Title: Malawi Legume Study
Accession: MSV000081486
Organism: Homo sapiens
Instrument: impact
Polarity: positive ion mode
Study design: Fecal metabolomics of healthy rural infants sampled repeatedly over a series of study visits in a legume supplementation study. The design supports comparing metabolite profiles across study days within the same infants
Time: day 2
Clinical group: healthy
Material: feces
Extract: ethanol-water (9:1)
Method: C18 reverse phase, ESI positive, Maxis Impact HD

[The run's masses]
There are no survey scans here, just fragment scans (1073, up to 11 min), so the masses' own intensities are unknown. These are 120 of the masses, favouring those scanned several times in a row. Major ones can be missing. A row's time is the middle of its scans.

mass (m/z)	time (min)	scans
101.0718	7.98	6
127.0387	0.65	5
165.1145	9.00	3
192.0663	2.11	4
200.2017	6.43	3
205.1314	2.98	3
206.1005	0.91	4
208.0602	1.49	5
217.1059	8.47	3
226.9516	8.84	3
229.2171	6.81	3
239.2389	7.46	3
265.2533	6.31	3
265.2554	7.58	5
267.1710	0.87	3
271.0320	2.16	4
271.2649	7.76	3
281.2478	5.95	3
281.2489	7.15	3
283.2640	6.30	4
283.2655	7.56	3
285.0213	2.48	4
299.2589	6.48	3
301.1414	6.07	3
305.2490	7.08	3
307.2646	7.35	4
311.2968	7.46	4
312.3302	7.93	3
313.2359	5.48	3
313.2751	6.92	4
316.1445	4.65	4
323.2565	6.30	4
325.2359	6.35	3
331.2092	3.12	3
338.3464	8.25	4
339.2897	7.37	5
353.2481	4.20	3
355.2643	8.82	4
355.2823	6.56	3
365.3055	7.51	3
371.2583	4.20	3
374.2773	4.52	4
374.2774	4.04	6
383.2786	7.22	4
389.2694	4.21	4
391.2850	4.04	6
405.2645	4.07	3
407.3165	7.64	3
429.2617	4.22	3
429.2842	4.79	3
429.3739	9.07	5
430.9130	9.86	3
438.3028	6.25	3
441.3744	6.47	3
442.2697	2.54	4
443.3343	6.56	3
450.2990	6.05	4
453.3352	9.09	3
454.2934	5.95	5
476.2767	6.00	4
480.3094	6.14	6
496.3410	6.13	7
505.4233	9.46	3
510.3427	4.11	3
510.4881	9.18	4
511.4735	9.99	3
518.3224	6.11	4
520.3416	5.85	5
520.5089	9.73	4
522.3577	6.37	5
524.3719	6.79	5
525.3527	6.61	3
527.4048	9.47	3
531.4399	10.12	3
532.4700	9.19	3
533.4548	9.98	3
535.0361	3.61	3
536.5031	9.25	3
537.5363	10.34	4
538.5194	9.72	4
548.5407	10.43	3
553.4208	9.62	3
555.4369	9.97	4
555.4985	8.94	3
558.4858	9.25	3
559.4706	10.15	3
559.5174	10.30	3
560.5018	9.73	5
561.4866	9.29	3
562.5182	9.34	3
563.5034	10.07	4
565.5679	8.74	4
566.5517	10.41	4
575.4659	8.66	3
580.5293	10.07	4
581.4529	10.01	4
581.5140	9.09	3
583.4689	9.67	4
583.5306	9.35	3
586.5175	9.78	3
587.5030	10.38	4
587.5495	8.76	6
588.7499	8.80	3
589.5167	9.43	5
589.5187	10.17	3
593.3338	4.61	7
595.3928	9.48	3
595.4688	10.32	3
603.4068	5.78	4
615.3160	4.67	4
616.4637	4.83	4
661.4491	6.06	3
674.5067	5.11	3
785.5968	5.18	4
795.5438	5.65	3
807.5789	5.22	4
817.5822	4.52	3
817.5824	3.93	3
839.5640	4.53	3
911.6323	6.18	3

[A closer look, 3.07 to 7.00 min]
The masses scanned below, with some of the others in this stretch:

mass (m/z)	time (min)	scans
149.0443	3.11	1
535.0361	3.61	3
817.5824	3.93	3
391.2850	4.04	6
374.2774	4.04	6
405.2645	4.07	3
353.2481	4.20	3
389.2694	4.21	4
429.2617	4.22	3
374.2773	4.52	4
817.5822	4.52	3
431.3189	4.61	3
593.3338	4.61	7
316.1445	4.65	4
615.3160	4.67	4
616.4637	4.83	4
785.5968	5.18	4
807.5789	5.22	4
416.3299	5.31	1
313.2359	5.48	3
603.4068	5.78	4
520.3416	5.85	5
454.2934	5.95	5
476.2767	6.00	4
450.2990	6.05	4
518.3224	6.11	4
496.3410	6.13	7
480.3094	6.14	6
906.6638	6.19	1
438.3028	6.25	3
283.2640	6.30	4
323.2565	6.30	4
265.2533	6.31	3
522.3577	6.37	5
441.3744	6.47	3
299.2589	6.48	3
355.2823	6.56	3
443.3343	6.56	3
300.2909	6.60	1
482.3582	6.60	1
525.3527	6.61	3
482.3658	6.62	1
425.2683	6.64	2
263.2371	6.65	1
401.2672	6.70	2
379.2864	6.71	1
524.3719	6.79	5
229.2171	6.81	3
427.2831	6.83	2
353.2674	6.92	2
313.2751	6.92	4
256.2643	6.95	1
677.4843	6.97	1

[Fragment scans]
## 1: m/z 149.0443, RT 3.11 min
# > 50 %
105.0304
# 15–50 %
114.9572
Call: Ion formula probably C6H5N4O+. A better scan would help confirm this.

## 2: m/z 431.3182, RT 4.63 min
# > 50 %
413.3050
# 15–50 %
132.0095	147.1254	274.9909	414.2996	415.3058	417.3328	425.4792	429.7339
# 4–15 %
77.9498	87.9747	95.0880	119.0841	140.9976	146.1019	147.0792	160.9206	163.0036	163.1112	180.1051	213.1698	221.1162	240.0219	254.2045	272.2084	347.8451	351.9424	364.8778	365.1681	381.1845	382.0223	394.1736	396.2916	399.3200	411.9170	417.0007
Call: Ion formula probably C27H43O4+. A better scan would help confirm this.

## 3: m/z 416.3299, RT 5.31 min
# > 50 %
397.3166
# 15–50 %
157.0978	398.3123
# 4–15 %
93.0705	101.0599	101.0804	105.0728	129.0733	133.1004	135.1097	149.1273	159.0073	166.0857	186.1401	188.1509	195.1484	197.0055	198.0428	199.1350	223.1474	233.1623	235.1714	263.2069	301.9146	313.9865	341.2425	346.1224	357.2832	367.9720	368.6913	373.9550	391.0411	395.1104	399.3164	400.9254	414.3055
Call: Low-mass fragments fit 149.1273 C6H17N2O2+, 93.0705 C7H9+.

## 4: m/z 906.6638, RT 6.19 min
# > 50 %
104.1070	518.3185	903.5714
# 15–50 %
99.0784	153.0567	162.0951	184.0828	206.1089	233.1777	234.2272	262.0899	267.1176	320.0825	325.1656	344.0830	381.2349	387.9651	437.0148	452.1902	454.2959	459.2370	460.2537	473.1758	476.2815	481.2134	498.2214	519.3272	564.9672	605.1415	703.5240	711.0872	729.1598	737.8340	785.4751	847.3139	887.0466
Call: Ion formula probably C45H96NO16+. This ion alone may not settle the call.

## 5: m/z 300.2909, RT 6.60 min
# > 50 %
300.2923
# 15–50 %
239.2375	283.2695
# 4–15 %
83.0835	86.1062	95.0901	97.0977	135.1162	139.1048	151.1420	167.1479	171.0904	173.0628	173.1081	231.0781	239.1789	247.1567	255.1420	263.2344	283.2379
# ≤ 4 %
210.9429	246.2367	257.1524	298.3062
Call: Ion formula probably C18H38NO2+.

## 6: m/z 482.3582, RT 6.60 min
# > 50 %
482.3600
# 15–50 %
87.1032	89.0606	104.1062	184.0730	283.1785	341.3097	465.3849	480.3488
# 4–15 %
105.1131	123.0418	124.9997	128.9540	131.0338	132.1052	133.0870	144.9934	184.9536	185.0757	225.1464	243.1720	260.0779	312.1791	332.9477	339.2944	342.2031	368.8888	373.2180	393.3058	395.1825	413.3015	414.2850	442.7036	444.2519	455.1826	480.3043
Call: Ion formula C24H53NO6P+; adduct and structure open. A better scan would help confirm this.

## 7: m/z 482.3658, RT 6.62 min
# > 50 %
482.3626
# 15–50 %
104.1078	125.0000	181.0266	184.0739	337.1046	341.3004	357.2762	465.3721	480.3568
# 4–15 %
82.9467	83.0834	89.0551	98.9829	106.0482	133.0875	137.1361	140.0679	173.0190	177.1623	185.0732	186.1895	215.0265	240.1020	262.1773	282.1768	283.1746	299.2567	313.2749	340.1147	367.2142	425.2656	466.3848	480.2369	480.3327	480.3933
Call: Ion formula probably C24H53NO6P+. A better scan would help confirm this.

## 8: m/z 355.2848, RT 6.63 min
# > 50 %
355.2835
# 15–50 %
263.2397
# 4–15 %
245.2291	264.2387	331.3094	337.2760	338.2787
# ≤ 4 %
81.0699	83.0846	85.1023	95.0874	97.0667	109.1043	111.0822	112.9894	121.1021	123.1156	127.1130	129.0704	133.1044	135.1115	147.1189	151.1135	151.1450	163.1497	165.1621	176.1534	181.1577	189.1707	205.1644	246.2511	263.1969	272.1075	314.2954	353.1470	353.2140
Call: A weak lead: MG 18:2, C21H38O4, [M+H]+.

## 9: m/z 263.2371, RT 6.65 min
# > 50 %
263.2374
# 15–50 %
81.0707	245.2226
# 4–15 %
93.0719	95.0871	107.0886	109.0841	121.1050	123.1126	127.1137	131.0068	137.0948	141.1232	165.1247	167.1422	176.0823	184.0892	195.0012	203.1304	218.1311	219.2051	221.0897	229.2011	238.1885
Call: Ion formula probably C18H31O+.

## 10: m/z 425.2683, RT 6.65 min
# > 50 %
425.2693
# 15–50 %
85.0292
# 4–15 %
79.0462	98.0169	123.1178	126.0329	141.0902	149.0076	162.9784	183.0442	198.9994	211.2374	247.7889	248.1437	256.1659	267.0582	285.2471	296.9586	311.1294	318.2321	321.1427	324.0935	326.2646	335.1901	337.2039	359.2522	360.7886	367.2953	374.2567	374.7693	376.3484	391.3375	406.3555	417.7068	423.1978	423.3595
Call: Ion formula probably C27H37O4+. A better scan would help confirm this.

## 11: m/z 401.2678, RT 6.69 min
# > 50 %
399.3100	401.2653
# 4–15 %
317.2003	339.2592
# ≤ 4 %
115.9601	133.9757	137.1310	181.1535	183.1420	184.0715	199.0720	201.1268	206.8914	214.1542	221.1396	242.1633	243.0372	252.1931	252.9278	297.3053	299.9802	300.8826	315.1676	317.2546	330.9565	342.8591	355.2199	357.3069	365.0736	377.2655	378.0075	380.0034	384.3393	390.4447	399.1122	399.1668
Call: Ion formula C23H38NaO4+; adduct and structure open. This ion alone may not settle the call.

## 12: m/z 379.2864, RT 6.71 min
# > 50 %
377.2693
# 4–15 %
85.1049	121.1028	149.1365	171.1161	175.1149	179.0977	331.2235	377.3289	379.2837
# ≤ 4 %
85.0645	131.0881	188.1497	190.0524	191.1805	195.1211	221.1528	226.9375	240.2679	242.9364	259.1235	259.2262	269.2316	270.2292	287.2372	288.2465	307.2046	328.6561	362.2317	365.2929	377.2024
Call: Ion formula C23H39O4+; adduct and structure open. A better scan would help confirm this.

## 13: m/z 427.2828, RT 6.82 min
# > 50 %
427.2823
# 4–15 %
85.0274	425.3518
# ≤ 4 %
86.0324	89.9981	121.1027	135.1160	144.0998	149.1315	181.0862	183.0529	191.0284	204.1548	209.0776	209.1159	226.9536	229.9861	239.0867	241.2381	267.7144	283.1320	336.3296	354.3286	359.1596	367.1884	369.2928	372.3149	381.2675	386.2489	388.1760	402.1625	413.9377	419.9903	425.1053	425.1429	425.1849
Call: Ion formula probably C25H40NaO4+. A better scan would help confirm this.

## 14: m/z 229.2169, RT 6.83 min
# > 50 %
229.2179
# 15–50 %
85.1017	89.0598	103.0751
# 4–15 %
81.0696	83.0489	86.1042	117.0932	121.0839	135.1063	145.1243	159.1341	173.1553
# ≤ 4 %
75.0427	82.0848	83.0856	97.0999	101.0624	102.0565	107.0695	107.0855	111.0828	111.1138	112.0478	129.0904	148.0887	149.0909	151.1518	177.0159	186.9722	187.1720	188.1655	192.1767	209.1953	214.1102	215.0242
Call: Likely formula C14H28O2 ([M+H]+, ion C14H29O2+). A better scan would help confirm this.
Possible structures for C14H28O2 [M+H]+ (probability): Ethyl dodecanoate, CCCCCCCCCCCC(=O)OCC (7%) | Myristic acid, CCCCCCCCCCCCCC(=O)O (7%) | other (86%)

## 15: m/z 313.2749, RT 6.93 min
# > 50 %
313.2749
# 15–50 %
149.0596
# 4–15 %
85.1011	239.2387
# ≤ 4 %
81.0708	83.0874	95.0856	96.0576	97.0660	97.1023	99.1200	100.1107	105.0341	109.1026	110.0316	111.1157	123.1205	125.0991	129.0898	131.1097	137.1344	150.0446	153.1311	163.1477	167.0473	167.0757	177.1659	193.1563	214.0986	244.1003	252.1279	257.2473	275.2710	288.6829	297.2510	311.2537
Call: Ion formula C19H37O3+; adduct and structure open.

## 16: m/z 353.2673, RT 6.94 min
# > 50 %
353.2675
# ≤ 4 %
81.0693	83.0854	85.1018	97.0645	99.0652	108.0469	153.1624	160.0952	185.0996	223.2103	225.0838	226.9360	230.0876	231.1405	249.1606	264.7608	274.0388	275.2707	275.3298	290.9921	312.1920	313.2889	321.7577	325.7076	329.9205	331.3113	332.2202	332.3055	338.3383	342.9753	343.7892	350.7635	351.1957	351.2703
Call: Ion formula probably C21H37O4+. A better scan would help confirm this.

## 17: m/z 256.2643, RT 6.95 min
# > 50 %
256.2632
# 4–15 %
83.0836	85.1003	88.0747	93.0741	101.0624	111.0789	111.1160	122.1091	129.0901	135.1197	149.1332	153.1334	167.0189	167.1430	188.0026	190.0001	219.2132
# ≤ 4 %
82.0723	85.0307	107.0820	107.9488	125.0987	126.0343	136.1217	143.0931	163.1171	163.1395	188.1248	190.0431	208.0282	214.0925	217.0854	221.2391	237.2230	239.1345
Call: Ion formula probably C16H34NO+.

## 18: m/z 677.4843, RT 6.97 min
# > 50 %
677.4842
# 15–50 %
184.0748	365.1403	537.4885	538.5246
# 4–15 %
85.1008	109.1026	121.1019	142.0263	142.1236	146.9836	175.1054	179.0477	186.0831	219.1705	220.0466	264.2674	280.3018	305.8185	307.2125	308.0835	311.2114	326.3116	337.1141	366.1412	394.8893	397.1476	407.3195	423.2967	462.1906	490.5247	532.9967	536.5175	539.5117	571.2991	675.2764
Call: Low-mass fragments fit 121.1019 C9H13+, 109.1026 C8H13+, 85.1008 C6H13+.

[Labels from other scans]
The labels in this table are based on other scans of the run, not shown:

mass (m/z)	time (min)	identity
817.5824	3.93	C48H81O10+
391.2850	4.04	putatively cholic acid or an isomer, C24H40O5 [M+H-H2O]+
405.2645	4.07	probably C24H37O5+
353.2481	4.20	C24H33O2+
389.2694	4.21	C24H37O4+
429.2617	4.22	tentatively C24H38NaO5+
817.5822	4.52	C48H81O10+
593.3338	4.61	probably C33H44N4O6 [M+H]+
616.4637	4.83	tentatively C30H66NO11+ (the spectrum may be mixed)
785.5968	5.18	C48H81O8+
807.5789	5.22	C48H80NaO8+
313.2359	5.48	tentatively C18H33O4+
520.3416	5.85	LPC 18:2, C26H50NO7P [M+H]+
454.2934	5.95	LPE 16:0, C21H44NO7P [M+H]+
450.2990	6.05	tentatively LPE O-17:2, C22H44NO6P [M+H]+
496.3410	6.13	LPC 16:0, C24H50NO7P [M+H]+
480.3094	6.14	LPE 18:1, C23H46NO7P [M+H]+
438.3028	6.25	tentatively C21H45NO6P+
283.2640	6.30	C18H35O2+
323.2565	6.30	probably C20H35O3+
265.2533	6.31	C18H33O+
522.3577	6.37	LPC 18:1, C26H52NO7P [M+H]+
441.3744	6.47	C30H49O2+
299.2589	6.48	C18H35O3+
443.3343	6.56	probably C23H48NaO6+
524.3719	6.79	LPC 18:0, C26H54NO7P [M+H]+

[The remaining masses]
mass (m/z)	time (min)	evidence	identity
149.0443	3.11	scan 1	tentatively C6H5N4O+
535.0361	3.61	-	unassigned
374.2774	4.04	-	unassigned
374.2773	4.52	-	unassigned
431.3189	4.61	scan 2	tentatively C27H43O4+
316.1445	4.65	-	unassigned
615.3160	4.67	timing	probably [M+Na]+ of the molecule that gives 593.3338 (C33H44N4O6)
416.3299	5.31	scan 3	unassigned
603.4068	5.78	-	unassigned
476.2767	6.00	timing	probably [M+Na]+ of the molecule that gives 454.2934 (LPE 16:0)
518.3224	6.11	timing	probably [M+Na]+ of the molecule that gives 496.3410 (LPC 16:0)
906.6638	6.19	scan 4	tentatively C45H96NO16+
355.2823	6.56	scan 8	tentatively MG 18:2, C21H38O4 [M+H]+
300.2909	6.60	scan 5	tentatively C18H38NO2+
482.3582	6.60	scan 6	probably C24H53NO6P+
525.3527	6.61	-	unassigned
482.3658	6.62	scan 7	tentatively C24H53NO6P+
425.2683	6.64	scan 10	tentatively C27H37O4+
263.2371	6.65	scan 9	tentatively C18H31O+
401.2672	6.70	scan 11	probably C23H38NaO4+
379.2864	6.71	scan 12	probably C23H39O4+
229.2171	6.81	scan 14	probably C14H28O2 [M+H]+
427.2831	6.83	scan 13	tentatively C25H40NaO4+
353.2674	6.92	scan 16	tentatively C21H37O4+
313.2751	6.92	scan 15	probably C19H37O3+
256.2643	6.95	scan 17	tentatively C16H34NO+
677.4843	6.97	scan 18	unassigned

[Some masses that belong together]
- At 4.61 min, 2 masses probably come from one molecule, C33H44N4O6: 593.3338 [M+H]+ and 615.3160 [M+Na]+.
- At 5.95 min, 2 masses probably come from one molecule, LPE 16:0 (C21H44NO7P): 454.2934 [M+H]+ and 476.2767 [M+Na]+.
- At 6.13 min, 2 masses probably come from one molecule, LPC 16:0 (C24H50NO7P): 496.3410 [M+H]+ and 518.3224 [M+Na]+.